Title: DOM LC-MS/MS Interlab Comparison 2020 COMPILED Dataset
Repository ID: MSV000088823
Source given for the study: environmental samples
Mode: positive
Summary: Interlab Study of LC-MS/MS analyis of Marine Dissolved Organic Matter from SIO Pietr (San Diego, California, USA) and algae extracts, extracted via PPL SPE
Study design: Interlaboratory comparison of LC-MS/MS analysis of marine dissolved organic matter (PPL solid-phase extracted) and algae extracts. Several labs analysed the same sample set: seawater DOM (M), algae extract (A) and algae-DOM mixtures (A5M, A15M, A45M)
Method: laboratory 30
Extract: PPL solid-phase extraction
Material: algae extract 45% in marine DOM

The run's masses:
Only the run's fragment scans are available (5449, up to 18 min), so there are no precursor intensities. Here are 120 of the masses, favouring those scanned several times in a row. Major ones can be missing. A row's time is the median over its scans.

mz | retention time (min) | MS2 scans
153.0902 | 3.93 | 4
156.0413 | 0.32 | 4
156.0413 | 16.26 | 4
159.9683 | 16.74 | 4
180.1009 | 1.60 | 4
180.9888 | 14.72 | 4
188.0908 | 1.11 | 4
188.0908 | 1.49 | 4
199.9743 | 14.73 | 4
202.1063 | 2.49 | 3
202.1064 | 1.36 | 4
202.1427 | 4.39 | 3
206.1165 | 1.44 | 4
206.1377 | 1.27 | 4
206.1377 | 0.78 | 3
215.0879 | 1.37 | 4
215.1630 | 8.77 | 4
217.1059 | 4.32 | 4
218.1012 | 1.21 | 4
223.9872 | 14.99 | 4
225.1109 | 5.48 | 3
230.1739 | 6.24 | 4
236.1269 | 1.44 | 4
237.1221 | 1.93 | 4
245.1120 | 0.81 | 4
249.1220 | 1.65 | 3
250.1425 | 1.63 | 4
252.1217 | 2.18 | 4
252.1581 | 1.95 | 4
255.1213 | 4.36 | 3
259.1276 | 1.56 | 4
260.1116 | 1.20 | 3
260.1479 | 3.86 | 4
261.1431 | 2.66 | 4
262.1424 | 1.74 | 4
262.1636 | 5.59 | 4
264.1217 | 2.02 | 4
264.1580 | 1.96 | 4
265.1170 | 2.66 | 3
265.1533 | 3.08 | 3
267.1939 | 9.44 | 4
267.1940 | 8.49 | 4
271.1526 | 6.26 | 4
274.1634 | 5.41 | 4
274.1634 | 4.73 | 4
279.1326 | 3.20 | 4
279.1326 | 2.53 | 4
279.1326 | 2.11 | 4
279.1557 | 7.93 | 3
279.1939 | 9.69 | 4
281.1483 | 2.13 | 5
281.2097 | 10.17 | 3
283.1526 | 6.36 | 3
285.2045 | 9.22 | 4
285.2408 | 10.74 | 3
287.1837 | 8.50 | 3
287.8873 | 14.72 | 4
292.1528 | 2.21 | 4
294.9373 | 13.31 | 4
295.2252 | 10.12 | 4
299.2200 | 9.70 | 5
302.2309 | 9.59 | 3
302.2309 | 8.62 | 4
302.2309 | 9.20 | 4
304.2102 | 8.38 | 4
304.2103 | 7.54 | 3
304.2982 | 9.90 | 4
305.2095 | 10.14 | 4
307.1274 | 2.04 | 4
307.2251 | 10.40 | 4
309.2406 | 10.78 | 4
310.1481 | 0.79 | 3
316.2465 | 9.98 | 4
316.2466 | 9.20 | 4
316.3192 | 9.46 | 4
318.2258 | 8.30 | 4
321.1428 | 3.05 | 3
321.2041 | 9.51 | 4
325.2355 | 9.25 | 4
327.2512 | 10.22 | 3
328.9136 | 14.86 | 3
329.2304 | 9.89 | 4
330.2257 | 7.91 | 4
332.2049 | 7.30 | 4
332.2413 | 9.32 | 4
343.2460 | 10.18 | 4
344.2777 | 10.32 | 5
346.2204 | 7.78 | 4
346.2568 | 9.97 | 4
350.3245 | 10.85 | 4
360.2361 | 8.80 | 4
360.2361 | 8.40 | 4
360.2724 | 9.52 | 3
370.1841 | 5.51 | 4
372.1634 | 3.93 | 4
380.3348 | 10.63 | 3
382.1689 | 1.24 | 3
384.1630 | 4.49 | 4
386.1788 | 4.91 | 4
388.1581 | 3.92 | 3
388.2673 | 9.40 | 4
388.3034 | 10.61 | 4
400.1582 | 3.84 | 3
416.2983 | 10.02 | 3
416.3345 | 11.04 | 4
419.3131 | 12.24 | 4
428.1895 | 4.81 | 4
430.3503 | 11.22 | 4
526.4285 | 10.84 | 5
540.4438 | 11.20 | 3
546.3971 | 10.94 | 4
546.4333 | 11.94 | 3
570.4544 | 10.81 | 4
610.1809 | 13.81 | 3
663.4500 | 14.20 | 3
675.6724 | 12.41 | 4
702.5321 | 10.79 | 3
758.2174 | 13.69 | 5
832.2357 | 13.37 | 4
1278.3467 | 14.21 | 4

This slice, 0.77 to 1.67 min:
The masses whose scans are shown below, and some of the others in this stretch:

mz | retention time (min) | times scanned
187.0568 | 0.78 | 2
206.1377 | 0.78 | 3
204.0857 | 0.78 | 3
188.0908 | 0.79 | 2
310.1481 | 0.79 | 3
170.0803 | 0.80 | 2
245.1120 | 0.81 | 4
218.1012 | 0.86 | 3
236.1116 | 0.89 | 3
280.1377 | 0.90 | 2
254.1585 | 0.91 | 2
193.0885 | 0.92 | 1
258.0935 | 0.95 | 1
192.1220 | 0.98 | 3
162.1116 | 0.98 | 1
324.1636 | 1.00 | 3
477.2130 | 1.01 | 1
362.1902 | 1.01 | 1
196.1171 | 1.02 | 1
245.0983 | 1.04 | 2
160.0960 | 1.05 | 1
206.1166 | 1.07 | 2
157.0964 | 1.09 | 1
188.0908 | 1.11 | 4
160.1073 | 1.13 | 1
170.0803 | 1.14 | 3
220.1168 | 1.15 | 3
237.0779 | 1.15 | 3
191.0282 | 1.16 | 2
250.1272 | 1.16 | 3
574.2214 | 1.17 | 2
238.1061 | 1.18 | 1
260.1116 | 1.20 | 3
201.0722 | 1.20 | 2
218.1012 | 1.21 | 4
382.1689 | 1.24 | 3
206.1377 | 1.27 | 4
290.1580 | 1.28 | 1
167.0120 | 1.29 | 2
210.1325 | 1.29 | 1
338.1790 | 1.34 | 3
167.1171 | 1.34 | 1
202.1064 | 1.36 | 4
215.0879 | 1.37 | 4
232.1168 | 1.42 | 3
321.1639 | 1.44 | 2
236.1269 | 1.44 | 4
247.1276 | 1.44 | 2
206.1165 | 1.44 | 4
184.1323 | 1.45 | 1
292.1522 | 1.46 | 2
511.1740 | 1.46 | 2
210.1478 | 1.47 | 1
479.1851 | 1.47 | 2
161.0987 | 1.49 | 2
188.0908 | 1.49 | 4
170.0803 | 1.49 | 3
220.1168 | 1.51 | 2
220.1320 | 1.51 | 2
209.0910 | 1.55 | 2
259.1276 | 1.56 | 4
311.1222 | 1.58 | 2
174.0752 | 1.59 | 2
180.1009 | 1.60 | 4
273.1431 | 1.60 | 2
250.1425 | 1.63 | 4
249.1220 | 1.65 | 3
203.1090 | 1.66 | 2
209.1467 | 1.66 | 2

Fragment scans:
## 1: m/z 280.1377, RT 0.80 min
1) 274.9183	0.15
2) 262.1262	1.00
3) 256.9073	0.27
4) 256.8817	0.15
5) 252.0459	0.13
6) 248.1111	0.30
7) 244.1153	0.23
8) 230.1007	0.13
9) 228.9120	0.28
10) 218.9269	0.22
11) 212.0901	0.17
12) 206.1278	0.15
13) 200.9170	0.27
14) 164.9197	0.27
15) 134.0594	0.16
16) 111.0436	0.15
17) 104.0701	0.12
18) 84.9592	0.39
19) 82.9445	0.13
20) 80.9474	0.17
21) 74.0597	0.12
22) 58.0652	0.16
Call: C11H22NO7+; most likely C11H21NO7 as [M+H]+. No structure assigned. Likely class: Organooxygen compounds. This scan alone may not settle the call.
Peaks:
58.0652 C3H8N+
74.0597 C3H8NO+
104.0701 C4H10NO2+
111.0436 C6H7O2+
134.0594 C8H8NO+
212.0901 C10H14NO4+
230.1007 C10H16NO5+
248.1111 C10H18NO6+ (loss of CH4O)
262.1262 C11H20NO6+ (loss of H2O)

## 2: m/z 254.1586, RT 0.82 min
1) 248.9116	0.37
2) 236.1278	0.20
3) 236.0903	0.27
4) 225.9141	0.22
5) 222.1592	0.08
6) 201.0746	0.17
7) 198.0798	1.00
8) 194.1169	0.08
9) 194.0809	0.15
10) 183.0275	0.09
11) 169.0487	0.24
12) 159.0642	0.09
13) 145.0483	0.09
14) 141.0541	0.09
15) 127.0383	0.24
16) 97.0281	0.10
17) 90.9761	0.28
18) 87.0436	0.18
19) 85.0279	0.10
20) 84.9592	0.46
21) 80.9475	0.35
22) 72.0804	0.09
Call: Ion formula probably C10H24NO6+. This ion alone may not settle the call.

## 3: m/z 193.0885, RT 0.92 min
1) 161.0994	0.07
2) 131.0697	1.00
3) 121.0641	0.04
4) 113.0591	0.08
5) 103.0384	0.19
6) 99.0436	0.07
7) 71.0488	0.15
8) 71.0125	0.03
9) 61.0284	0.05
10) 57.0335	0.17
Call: C8H17O3S+; most likely C8H17O3S as [M]+. No structure assigned.
Candidates for C8H17O3S [M]+, with the chance of each:
COC(=O)CC(O)CC[S+](C)C (in silico) (0.19)
other (0.81)
Peaks:
57.0335 C3H5O+
61.0284 C2H5O2+
71.0488 C4H7O+
99.0436 C5H7O2+
103.0384 C4H7O3+ (loss of C4H10S)
113.0591 C6H9O2+
131.0697 C6H11O3+ (loss of C2H6S)

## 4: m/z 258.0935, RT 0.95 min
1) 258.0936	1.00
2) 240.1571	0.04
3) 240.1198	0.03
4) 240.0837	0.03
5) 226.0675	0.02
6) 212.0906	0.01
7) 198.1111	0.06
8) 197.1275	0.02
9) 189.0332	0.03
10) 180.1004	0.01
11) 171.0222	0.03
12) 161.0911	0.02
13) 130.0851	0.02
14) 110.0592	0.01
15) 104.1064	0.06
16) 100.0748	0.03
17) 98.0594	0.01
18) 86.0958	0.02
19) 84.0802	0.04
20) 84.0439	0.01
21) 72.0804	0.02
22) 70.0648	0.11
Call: Composition C9H17NNaO6+; not identified further. This ion alone may not settle the call.
Peaks:
70.0648 C4H8N+
72.0804 C4H10N+
84.0439 C4H6NO+
84.0802 C5H10N+
86.0958 C5H12N+
98.0594 C5H8NO+
100.0748 C5H10NO+
104.1064 C5H14NO+
110.0592 C6H8NO+
130.0851 C6H12NO2+
226.0675 C8H13NNaO5+ (loss of CH4O)
240.0837 C9H15NNaO5+ (loss of H2O)
258.0936 C9H17NNaO6+ precursor

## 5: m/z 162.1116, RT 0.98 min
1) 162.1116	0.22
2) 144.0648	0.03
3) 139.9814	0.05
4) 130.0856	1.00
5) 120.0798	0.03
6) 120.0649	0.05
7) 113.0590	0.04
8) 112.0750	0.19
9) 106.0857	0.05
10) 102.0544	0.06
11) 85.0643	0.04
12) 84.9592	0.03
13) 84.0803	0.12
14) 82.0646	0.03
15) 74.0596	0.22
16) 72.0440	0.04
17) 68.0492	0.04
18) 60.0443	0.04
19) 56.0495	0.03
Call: Composition C7H16NO3+; not identified further.
Peaks:
60.0443 C2H6NO+
74.0596 C3H8NO+ (loss of C4H8O2)
84.0803 C5H10N+ (loss of C2H6O3)
85.0643 C5H9O+ (loss of C2H7NO2)
102.0544 C4H8NO2+ (loss of C3H8O)
106.0857 C4H12NO2+ (loss of C3H4O)
112.0750 C6H10NO+
120.0649 C4H10NO3+ (loss of C3H6)
130.0856 C6H12NO2+ (loss of CH4O)
162.1116 C7H16NO3+ precursor

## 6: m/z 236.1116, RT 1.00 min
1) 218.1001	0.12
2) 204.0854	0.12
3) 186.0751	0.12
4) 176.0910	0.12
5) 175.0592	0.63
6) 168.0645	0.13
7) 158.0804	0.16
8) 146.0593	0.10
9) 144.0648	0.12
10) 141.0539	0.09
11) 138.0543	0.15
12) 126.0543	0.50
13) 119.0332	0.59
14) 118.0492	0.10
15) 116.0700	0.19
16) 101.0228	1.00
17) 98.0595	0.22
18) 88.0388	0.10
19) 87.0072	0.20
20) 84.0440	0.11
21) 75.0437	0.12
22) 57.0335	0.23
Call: [M+H]+ of C9H17NO6; a weak lead is Methyl 2-acetamido-2-deoxy-glucopyranoside, COC1OC(CO)C(O)C(O)C1NC(C)=O or something close to it. Likely class: Organooxygen compounds.
Peaks:
57.0335 C3H5O+
75.0437 C3H7O2+
84.0440 C4H6NO+
87.0072 C3H3O3+
88.0388 C3H6NO2+
98.0595 C5H8NO+
101.0228 C4H5O3+
116.0700 C5H10NO2+
118.0492 C4H8NO3+
119.0332 C4H7O4+
126.0543 C6H8NO2+
138.0543 C7H8NO2+
141.0539 C7H9O3+
144.0648 C6H10NO3+ (loss of C3H8O3)
146.0593 C9H8NO+
158.0804 C7H12NO3+ (loss of C2H6O3)
168.0645 C8H10NO3+
175.0592 C7H11O5+ (loss of C2H7NO)
176.0910 C7H14NO4+ (loss of C2H4O2)
186.0751 C8H12NO4+
204.0854 C8H14NO5+ (loss of CH4O)
218.1001 C9H16NO5+ (loss of H2O)

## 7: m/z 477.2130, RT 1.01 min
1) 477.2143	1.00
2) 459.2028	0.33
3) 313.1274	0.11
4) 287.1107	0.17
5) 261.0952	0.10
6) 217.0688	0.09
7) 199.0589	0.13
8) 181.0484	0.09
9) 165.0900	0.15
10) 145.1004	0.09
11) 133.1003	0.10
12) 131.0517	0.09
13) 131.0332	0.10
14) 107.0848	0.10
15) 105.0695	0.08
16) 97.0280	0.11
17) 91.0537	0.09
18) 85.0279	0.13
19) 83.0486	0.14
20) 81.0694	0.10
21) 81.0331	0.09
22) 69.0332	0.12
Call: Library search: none. Ranked ion formulas (unconfirmed): C22H37O9S+ 0.48. Neutral losses: H2O to 459.2028. By mass alone: 165.0900 C10H13O2+, 145.1004 C11H13+, 133.1003 C10H13+, 131.0332 C5H7O4+, 107.0848 C8H11+, 105.0695 C8H9+, 97.0280 C5H5O2+, 91.0537 C7H7+, 85.0279 C4H5O2+, 83.0486 C5H7O+, 81.0694 C6H9+, 81.0331 C5H5O+, 69.0332 C4H5O+. Commonly read as 91.0537 (benzyl or tropylium), though other structures fit.

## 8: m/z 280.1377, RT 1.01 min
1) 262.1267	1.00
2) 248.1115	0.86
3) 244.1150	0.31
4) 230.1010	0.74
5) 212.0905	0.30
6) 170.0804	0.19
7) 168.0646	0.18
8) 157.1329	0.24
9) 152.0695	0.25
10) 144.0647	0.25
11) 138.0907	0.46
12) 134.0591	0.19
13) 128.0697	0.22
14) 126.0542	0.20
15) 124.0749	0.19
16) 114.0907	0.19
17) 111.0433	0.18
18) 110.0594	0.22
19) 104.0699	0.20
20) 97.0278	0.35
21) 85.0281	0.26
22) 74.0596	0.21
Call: C11H22NO7+; most likely C11H21NO7 as [M+H]+. No structure assigned. Likely class: Organooxygen compounds.
Peaks:
74.0596 C3H8NO+
85.0281 C4H5O2+
97.0278 C5H5O2+
104.0699 C4H10NO2+
110.0594 C6H8NO+
111.0433 C6H7O2+
114.0907 C6H12NO+
124.0749 C7H10NO+
126.0542 C6H8NO2+
128.0697 C6H10NO2+
134.0591 C8H8NO+
138.0907 C8H12NO+
144.0647 C6H10NO3+
152.0695 C8H10NO2+
168.0646 C8H10NO3+
170.0804 C8H12NO3+
212.0905 C10H14NO4+
230.1010 C10H16NO5+
248.1115 C10H18NO6+ (loss of CH4O)
262.1267 C11H20NO6+ (loss of H2O)

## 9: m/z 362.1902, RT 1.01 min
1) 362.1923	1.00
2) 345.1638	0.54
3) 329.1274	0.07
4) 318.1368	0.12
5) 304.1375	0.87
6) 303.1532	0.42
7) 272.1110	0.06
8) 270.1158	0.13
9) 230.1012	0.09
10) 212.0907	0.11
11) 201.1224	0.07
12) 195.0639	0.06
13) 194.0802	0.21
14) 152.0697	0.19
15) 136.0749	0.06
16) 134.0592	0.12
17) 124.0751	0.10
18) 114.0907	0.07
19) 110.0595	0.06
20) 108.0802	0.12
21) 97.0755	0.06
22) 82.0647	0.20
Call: Composition C15H28N3O7+; not identified further.
Peaks:
82.0647 C5H8N+
97.0755 C5H9N2+
108.0802 C7H10N+
110.0595 C6H8NO+
114.0907 C6H12NO+
124.0751 C7H10NO+
134.0592 C8H8NO+
136.0749 C8H10NO+
152.0697 C8H10NO2+
194.0802 C10H12NO3+
195.0639 C10H11O4+
201.1224 C9H17N2O3+
212.0907 C10H14NO4+
230.1012 C10H16NO5+
272.1110 C12H18NO6+ (loss of C3H10N2O)
303.1532 C13H23N2O6+ (loss of C2H5NO)
304.1375 C13H22NO7+ (loss of C2H6N2)
345.1638 C15H25N2O7+ (loss of NH3)
362.1923 C15H28N3O7+ precursor

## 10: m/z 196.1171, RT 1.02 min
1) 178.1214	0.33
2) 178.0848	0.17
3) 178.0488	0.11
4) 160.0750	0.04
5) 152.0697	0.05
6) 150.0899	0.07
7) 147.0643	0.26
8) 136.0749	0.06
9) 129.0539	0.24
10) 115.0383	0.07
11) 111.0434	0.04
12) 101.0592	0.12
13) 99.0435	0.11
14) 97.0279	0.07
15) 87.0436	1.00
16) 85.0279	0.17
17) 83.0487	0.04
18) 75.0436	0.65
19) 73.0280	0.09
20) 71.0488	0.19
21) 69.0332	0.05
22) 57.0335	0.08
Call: C7H18NO5+; most likely C7H14O5 as [M+NH4]+. No structure assigned. Likely class: Organooxygen compounds.
Peaks:
57.0335 C3H5O+
69.0332 C4H5O+
71.0488 C4H7O+
73.0280 C3H5O2+
75.0436 C3H7O2+
83.0487 C5H7O+
85.0279 C4H5O2+
87.0436 C4H7O2+
97.0279 C5H5O2+
99.0435 C5H7O2+
101.0592 C5H9O2+
111.0434 C6H7O2+
115.0383 C5H7O3+
129.0539 C6H9O3+
147.0643 C6H11O4+

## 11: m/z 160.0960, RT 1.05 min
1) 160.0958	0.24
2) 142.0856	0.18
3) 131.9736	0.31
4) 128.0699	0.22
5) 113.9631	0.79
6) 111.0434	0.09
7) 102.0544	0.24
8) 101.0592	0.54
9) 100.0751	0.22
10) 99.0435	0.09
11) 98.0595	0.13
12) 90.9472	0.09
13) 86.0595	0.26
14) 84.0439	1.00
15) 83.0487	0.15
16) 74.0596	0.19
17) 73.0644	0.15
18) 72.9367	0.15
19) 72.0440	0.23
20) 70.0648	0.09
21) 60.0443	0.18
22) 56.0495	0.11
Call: Composition C7H14NO3+; not identified further. May be an in-source fragment.
Peaks:
56.0495 C3H6N+
60.0443 C2H6NO+
70.0648 C4H8N+ (loss of C3H6O3)
72.0440 C3H6NO+ (loss of C4H8O2)
73.0644 C4H9O+ (loss of C3H5NO2)
74.0596 C3H8NO+ (loss of C4H6O2)
83.0487 C5H7O+ (loss of C2H7NO2)
84.0439 C4H6NO+ (loss of C3H8O2)
86.0595 C4H8NO+ (loss of C3H6O2)
98.0595 C5H8NO+ (loss of C2H6O2)
99.0435 C5H7O2+ (loss of C2H7NO)
100.0751 C5H10NO+ (loss of C2H4O2)
101.0592 C5H9O2+ (loss of C2H5NO)
102.0544 C4H8NO2+ (loss of C3H6O)
111.0434 C6H7O2+
128.0699 C6H10NO2+ (loss of CH4O)
142.0856 C7H12NO2+ (loss of H2O)
160.0958 C7H14NO3+ precursor

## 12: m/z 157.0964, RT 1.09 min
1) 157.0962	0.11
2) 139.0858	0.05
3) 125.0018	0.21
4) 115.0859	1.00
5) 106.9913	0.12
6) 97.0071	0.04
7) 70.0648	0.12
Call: C7H13N2O2+; most likely C7H12N2O2 as [M+H]+. No structure assigned.
Peaks:
70.0648 C4H8N+ (loss of C3H5NO2)
115.0859 C5H11N2O+ (loss of C2H2O)
139.0858 C7H11N2O+ (loss of H2O)
157.0962 C7H13N2O2+ precursor

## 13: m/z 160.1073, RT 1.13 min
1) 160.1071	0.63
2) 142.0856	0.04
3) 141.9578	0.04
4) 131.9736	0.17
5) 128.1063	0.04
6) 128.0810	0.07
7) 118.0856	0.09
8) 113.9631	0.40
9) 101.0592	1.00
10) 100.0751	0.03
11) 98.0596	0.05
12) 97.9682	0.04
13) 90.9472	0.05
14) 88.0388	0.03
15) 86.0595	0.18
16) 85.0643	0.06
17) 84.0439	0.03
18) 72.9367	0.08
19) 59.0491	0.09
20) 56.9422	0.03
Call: C6H14N3O2+; most likely C6H13N3O2 as [M+H]+. No structure assigned. Likely class: Carboxylic acids and derivatives.
Candidates for C6H13N3O2 [M+H]+, with the chance of each:
Guanidinobutyric acid methyl ester, COC(=O)CCCNC(=N)N (0.32)
other (0.68)
Peaks:
59.0491 C3H7O+
85.0643 C5H9O+ (loss of CH5N3O)
86.0595 C4H8NO+ (loss of C2H6N2O)
98.0596 C5H8NO+ (loss of CH6N2O)
101.0592 C5H9O2+ (loss of CH5N3)
118.0856 C5H12NO2+ (loss of CH2N2)
128.0810 C5H10N3O+ (loss of CH4O)
160.1071 C6H14N3O2+ precursor

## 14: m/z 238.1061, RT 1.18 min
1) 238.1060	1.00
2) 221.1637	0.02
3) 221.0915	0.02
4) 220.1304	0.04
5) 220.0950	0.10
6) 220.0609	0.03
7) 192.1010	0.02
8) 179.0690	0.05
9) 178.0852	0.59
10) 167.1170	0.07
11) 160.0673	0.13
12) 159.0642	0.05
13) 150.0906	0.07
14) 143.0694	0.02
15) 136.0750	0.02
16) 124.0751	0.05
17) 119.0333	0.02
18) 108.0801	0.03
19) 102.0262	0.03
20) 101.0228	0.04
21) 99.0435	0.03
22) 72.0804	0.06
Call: C12H16NO4+; most likely C12H15NO4 as [M+H]+. No structure assigned.
Peaks:
72.0804 C4H10N+
99.0435 C5H7O2+
101.0228 C4H5O3+
108.0801 C7H10N+
124.0751 C7H10NO+
150.0906 C9H12NO+ (loss of C3H4O3)
159.0642 C7H11O4+ (loss of C5H5N)
178.0852 C10H12NO2+ (loss of C2H4O2)
179.0690 C10H11O3+ (loss of C2H5NO)
192.1010 C11H14NO2+ (loss of CH2O2)
220.0950 C12H14NO3+ (loss of H2O)
238.1060 C12H16NO4+ precursor

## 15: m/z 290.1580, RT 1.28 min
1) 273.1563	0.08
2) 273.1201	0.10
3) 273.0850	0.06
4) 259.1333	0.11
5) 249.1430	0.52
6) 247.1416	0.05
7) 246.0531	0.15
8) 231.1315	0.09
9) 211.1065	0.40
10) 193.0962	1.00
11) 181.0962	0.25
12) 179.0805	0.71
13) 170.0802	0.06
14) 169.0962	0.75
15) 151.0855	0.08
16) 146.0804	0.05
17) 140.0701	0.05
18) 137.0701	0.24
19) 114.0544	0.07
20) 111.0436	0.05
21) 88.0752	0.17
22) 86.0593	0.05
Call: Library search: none. No formula scored well. By mass alone: 170.0802 C8H12NO3+, 169.0962 C8H13N2O2+, 151.0855 C8H11N2O+, 137.0701 C7H9N2O+, 114.0544 C5H8NO2+, 88.0752 C4H10NO+.

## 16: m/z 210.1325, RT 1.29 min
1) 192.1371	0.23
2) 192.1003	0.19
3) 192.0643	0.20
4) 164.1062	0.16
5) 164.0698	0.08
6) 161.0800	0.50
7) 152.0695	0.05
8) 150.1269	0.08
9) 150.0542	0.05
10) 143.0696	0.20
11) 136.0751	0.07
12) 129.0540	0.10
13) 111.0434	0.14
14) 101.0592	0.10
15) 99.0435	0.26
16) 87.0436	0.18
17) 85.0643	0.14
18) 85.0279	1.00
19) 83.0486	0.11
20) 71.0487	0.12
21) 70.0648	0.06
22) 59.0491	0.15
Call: C8H20NO5+; most likely C8H16O5 as [M+NH4]+. No structure assigned. Likely class: Organooxygen compounds.
Peaks:
59.0491 C3H7O+
71.0487 C4H7O+
83.0486 C5H7O+
85.0279 C4H5O2+
85.0643 C5H9O+
87.0436 C4H7O2+
99.0435 C5H7O2+
101.0592 C5H9O2+
111.0434 C6H7O2+
129.0540 C6H9O3+
143.0696 C7H11O3+
161.0800 C7H13O4+

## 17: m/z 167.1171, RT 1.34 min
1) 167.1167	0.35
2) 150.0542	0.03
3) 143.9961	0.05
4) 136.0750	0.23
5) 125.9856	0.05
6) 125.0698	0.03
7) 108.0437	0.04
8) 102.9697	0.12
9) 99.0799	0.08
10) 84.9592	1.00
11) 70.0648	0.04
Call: Ion formula probably C9H15N2O+. This spectrum alone may not be enough to confirm it. Much of the strong signal is not assigned to this ion.

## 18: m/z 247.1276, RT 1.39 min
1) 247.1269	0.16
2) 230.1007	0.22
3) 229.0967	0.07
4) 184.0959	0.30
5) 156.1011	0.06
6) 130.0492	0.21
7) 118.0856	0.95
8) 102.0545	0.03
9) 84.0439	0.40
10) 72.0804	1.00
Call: Likely gamma-glutamylvaline, CC(C)C(NC(=O)CCC(N)C(=O)O)C(=O)O (C10H18N2O5, [M+H]+). Likely class: Carboxylic acids and derivatives.
Candidates for C10H18N2O5 [M+H]+, with the chance of each:
gamma-glutamylvaline, CC(C)C(NC(=O)CCC(N)C(=O)O)C(=O)O (0.70)
2-amino-5-[[(1S)-1-carboxybutyl]amino]-5-oxopentanoic acid, CCCC(NC(=O)CCC(N)C(=O)O)C(=O)O (0.04)
other (0.26)
Peaks:
72.0804 C4H10N+ valine immonium
84.0439 C4H6NO+
118.0856 C5H12NO2+ (piece *NC(C(=O)O)C(C)C)
130.0492 C5H8NO3+ (piece *C(=O)CCC(N)C(=O)O)
156.1011 C8H14NO2+ (loss of C2H5NO3)
184.0959 C9H14NO3+ (loss of CH5NO2)
230.1007 C10H16NO5+ (loss of NH3)
247.1269 C10H19N2O5+ precursor

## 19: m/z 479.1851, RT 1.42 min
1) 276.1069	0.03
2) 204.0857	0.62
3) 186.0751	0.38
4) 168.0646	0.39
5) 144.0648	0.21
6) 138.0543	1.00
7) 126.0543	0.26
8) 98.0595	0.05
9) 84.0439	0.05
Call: Likely (NAG)(NAM)-None, CC(=O)NC1C(OC2C(CO)OC(O)C(NC(C)=O)C2OC(C)C(=O)O)OC(CO)C(O)C1O or a close isomer (C19H32N2O13, [M+H-H2O]+). Likely class: Organooxygen compounds.
Candidates, with the chance of each:
(NAG)(NAM)-None, CC(=O)NC1C(OC2C(CO)OC(O)C(NC(C)=O)C2OC(C)C(=O)O)OC(CO)C(O)C1O as [M+H-H2O]+ (0.48)
(NAG)(anNAM)-None, CC(=O)NC1C(OC2C3COC(O3)C(NC(C)=O)C2OC(C)C(=O)O)OC(CO)C(O)C1O as [M+H]+ (0.07)
beta-MurNAc-(1->4)-GlcpNAc, CC(=O)NC1C(O)OC(CO)C(OC2OC(CO)C(O)C(OC(C)C(=O)O)C2NC(C)=O)C1O as [M+H-H2O]+ (0.07)
CC(=O)NC1C(OC(=O)C(C)OC2C(O)C(CO)OC(O)C2NC(C)=O)OC(CO)C(O)C1O as [M+H-H2O]+ (0.03)
other (0.35)
Peaks:
84.0439 C4H6NO+
98.0595 C5H8NO+
126.0543 C6H8NO2+
138.0543 C7H8NO2+
144.0648 C6H10NO3+
168.0646 C8H10NO3+
186.0751 C8H12NO4+
204.0857 C8H14NO5+

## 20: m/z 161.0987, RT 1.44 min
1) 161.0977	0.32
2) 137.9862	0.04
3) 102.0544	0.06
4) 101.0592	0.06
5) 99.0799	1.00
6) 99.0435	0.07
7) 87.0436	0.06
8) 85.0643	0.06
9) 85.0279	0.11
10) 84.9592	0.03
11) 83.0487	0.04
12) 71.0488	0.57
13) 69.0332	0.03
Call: Composition C8H17OS+; not identified further.
Candidates for C8H17OS [M]+, with the chance of each:
CCCC(=O)CC[S+](C)C (in silico) (0.06)
CC(=O)CCCC[S+](C)C (in silico) (0.04)
CC(C)C(=O)CC[S+](C)C (in silico) (0.03)
other (0.87)
Peaks:
71.0488 C4H7O+ (loss of C4H10S)
85.0643 C5H9O+ (loss of C3H8S)
99.0799 C6H11O+ (loss of C2H6S)
161.0977 C8H17OS+ precursor

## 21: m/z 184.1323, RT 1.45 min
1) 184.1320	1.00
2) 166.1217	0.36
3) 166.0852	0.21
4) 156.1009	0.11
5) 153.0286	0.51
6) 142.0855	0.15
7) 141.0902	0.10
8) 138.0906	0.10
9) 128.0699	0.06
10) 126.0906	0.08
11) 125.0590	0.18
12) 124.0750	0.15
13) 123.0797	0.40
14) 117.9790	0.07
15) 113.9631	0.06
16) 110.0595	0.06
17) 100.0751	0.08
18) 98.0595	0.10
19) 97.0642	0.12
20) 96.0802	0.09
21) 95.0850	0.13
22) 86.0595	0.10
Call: Composition C10H18NO2+; not identified further.
Peaks:
86.0595 C4H8NO+ (loss of C6H10O)
95.0850 C7H11+ (loss of C3H7NO2)
96.0802 C6H10N+ (loss of C4H8O2)
97.0642 C6H9O+ (loss of C4H9NO)
98.0595 C5H8NO+ (loss of C5H10O)
100.0751 C5H10NO+ (loss of C5H8O)
110.0595 C6H8NO+ (loss of C4H10O)
123.0797 C8H11O+ (loss of C2H7NO)
124.0750 C7H10NO+ (loss of C3H8O)
125.0590 C7H9O2+ (loss of C3H9N)
126.0906 C7H12NO+ (loss of C3H6O)
128.0699 C6H10NO2+ (loss of C4H8)
138.0906 C8H12NO+ (loss of C2H6O)
141.0902 C8H13O2+ (loss of C2H5N)
142.0855 C7H12NO2+ (loss of C3H6)
156.1009 C8H14NO2+ (loss of C2H4)
166.1217 C10H16NO+ (loss of H2O)
184.1320 C10H18NO2+ precursor

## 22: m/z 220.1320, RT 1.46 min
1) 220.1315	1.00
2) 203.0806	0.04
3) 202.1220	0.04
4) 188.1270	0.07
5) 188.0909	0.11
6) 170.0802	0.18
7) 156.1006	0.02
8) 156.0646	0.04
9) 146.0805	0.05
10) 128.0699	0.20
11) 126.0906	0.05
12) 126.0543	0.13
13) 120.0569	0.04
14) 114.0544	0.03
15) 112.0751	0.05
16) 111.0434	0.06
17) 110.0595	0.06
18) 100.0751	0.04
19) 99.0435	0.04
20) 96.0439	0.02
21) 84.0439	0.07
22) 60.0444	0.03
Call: C13H18NO2+; most likely C13H17NO2 as [M+H]+. No structure assigned.
Peaks:
60.0444 C2H6NO+
84.0439 C4H6NO+
96.0439 C5H6NO+
99.0435 C5H7O2+
100.0751 C5H10NO+
110.0595 C6H8NO+
111.0434 C6H7O2+
112.0751 C6H10NO+
114.0544 C5H8NO2+
120.0569 C8H8O+•
126.0543 C6H8NO2+ (loss of C7H10)
126.0906 C7H12NO+ (loss of C6H6O)
128.0699 C6H10NO2+ (loss of C7H8)
156.1006 C8H14NO2+ (loss of C5H4)
202.1220 C13H16NO+ (loss of H2O)
220.1315 C13H18NO2+ precursor

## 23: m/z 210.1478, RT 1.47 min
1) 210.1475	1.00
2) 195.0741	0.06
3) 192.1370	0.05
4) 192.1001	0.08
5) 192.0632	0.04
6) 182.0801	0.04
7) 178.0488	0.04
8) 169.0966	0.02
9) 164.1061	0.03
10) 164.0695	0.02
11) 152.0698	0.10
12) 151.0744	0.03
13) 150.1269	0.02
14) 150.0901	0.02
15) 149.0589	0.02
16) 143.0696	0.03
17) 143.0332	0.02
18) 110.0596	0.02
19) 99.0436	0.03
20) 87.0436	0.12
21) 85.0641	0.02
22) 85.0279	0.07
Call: Composition C12H20NO2+; not identified further.
Peaks:
85.0279 C4H5O2+
85.0641 C5H9O+
87.0436 C4H7O2+
99.0436 C5H7O2+
110.0596 C6H8NO+
150.0901 C9H12NO+ (loss of C3H8O)
150.1269 C10H16N+ (loss of C2H4O2)
151.0744 C9H11O2+ (loss of C3H9N)
152.0698 C8H10NO2+ (loss of C4H10)
164.1061 C10H14NO+ (loss of C2H6O)
192.1370 C12H18NO+ (loss of H2O)
210.1475 C12H20NO2+ precursor

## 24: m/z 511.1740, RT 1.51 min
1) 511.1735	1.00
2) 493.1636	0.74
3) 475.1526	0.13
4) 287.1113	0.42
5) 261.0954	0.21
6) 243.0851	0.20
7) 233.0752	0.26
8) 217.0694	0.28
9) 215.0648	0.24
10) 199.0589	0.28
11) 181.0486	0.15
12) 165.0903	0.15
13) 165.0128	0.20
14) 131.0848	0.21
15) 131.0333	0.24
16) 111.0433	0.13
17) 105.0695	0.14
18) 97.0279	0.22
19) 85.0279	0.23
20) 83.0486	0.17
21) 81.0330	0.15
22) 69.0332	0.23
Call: C19H31N2O14+ fits the precursor's mass; [M+H]+ of C19H30N2O14. Structure not assigned.
Peaks:
69.0332 C4H5O+
81.0330 C5H5O+
83.0486 C5H7O+
85.0279 C4H5O2+
97.0279 C5H5O2+
105.0695 C8H9+
111.0433 C6H7O2+
131.0333 C5H7O4+
131.0848 C10H11+
165.0128 C3H5N2O6+
165.0903 C10H13O2+
181.0486 C9H9O4+
199.0589 C9H11O5+
215.0648 C8H11N2O5+
217.0694 C9H13O6+
233.0752 C8H13N2O6+
243.0851 C11H15O6+
261.0954 C11H17O7+
287.1113 C13H19O7+
475.1526 C19H27N2O12+ (loss of 2 H2O)
493.1636 C19H29N2O13+ (loss of H2O)
511.1735 C19H31N2O14+ precursor

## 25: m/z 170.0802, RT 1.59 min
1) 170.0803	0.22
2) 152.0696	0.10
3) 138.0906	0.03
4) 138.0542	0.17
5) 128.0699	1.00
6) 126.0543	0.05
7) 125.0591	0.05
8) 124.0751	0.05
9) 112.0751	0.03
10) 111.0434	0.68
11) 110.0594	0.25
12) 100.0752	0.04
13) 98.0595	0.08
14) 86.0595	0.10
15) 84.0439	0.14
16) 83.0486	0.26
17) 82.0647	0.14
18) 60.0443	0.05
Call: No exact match. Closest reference: 2-Acetamidophenol, CC(=O)Nc1ccccc1O ([M+H]+ 152.0706), shifted by +18.0106 (+H2O). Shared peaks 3, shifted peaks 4. Ion formula C8H12NO3+. The formula is firmer than the structure.
Peaks:
82.0647 C5H8N+ (loss of C3H4O3)
83.0486 C5H7O+ (loss of C3H5NO2)
98.0595 C5H8NO+ (loss of C3H4O2)
100.0752 C5H10NO+ (loss of C3H2O2)
110.0594 C6H8NO+ (loss of C2H4O2)
111.0434 C6H7O2+ (loss of C2H5NO)
128.0699 C6H10NO2+ (loss of C2H2O)
152.0696 C8H10NO2+ (loss of H2O)
170.0803 C8H12NO3+ precursor

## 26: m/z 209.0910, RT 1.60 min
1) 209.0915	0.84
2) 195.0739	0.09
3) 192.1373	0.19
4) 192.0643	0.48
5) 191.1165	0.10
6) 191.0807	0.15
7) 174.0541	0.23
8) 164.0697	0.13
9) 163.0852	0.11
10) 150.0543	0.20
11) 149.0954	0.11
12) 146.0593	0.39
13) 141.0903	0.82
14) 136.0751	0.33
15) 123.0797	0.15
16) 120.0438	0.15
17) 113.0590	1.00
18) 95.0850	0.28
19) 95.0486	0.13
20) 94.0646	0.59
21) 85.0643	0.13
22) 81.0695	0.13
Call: Likely Kynurenine, Nc1ccccc1C(=O)CC(N)C(=O)O or a close isomer (C10H12N2O3, [M+H]+).
Candidates for C10H12N2O3 [M+H]+, with the chance of each:
Kynurenine, Nc1ccccc1C(=O)CC(N)C(=O)O (0.18)
other (0.82)
Peaks:
81.0695 C6H9+
85.0643 C5H9O+
94.0646 C6H8N+
95.0486 C6H7O+
95.0850 C7H11+
113.0590 C6H9O2+ (loss of C4H4N2O)
120.0438 C7H6NO+ (loss of C3H7NO2)
123.0797 C8H11O+ (loss of C2H2N2O2)
136.0751 C8H10NO+ (loss of C2H3NO2)
141.0903 C8H13O2+ (loss of C2N2O)
146.0593 C9H8NO+ (loss of CH5NO2)
150.0543 C8H8NO2+ (loss of C2H5NO)
163.0852 C9H11N2O+ (loss of CH2O2)
164.0697 C9H10NO2+ (loss of CH3NO)
174.0541 C10H8NO2+ (loss of H2O + NH3)
191.0807 C10H11N2O2+ (loss of H2O)
192.0643 C10H10NO3+ (loss of NH3)
209.0915 C10H13N2O3+ precursor

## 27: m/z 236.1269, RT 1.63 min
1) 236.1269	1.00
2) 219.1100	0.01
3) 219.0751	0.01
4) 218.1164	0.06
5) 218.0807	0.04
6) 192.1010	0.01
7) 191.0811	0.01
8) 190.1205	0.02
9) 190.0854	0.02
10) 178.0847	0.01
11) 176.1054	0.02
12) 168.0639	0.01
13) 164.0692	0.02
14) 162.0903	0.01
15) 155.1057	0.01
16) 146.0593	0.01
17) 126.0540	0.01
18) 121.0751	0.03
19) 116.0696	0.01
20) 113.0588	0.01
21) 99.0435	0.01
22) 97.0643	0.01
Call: Composition C13H18NO3+; not identified further.
Peaks:
97.0643 C6H9O+
99.0435 C5H7O2+
113.0588 C6H9O2+
116.0696 C5H10NO2+
126.0540 C6H8NO2+
146.0593 C9H8NO+ (loss of C4H10O2)
155.1057 C9H15O2+ (loss of C4H3NO)
162.0903 C10H12NO+ (loss of C3H6O2)
164.0692 C9H10NO2+ (loss of C4H8O)
168.0639 C8H10NO3+ (loss of C5H8)
176.1054 C11H14NO+ (loss of C2H4O2)
178.0847 C10H12NO2+ (loss of C3H6O)
190.0854 C11H12NO2+ (loss of C2H6O)
192.1010 C11H14NO2+ (loss of C2H4O)
218.1164 C13H16NO2+ (loss of H2O)
236.1269 C13H18NO3+ precursor

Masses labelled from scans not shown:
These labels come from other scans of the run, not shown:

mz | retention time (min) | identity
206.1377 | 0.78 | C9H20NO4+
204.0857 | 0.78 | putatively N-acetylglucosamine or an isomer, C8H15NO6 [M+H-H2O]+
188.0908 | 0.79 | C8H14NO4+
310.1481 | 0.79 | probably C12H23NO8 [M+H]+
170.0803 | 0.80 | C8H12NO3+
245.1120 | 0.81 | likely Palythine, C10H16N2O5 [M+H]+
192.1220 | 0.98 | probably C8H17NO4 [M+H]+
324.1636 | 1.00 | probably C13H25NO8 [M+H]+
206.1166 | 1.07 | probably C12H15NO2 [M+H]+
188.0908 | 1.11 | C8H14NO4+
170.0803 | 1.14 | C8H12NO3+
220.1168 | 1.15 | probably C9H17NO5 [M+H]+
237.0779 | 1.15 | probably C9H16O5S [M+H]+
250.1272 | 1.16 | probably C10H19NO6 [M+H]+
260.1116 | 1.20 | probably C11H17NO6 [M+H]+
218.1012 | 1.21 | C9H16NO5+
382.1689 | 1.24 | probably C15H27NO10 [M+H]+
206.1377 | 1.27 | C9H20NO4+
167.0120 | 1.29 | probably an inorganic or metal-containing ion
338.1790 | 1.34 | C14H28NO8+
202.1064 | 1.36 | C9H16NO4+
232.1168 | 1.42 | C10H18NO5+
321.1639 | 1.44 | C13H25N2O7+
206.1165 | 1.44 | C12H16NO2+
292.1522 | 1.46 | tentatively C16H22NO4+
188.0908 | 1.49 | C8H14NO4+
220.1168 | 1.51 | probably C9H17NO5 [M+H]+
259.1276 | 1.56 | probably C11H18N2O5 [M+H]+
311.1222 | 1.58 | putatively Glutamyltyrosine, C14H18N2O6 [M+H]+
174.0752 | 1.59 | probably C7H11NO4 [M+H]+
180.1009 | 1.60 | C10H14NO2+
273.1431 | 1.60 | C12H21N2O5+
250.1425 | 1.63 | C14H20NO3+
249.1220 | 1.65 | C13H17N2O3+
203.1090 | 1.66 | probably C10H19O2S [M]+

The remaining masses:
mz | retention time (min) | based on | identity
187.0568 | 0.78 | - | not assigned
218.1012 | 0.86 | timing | probably [M+H-H2O]+ of the molecule that gives 236.1116 (tentatively Methyl 2-acetamido-2-deoxy-glucopyranoside or an isomer)
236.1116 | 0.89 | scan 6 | tentatively Methyl 2-acetamido-2-deoxy-glucopyranoside or an isomer, C9H17NO6 [M+H]+
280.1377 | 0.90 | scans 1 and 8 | probably C11H21NO7 [M+H]+
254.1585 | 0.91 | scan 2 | tentatively C10H24NO6+
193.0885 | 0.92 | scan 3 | probably C8H17O3S [M]+
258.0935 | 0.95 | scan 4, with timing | probably [M+Na]+ of the molecule that gives 236.1116 (tentatively Methyl 2-acetamido-2-deoxy-glucopyranoside or an isomer)
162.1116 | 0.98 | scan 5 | C7H16NO3+
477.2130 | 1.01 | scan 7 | not assigned
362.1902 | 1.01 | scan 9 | C15H28N3O7+
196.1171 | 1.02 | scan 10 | probably C7H14O5 [M+NH4]+
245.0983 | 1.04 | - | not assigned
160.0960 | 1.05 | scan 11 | C7H14NO3+
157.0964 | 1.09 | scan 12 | probably C7H12N2O2 [M+H]+
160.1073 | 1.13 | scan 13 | probably C6H13N3O2 [M+H]+
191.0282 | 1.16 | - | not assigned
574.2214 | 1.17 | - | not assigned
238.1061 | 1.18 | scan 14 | probably C12H15NO4 [M+H]+
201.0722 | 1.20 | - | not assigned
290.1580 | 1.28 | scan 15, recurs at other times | not assigned (perhaps background, or a peak's tail)
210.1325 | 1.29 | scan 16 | probably C8H16O5 [M+NH4]+
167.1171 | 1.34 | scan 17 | tentatively C9H15N2O+ (the spectrum may be mixed)
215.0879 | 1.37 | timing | probably [M+Na]+ of the molecule that gives 210.1325 (C8H16O5)
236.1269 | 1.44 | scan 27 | C13H18NO3+
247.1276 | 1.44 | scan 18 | likely gamma-glutamylvaline, C10H18N2O5 [M+H]+
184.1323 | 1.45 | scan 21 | C10H18NO2+
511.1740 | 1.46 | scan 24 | probably C19H30N2O14 [M+H]+
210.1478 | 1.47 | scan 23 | C12H20NO2+
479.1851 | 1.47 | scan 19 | likely (NAG)(NAM)-None or an isomer, C19H32N2O13 [M+H-H2O]+
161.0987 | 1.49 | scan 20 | C8H17OS+
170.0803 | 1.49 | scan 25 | C8H12NO3+
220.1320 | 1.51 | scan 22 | probably C13H17NO2 [M+H]+
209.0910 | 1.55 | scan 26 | likely Kynurenine or an isomer, C10H12N2O3 [M+H]+
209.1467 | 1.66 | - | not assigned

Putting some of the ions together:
- At 0.89 min, 3 masses probably come from one molecule, tentatively Methyl 2-acetamido-2-deoxy-glucopyranoside or an isomer (C9H17NO6): 236.1116 [M+H]+, 258.0935 [M+Na]+ and 218.1012 [M+H-H2O]+.
- At 1.29 min, 2 masses probably come from one molecule, C8H16O5: 210.1325 [M+NH4]+ and 215.0879 [M+Na]+.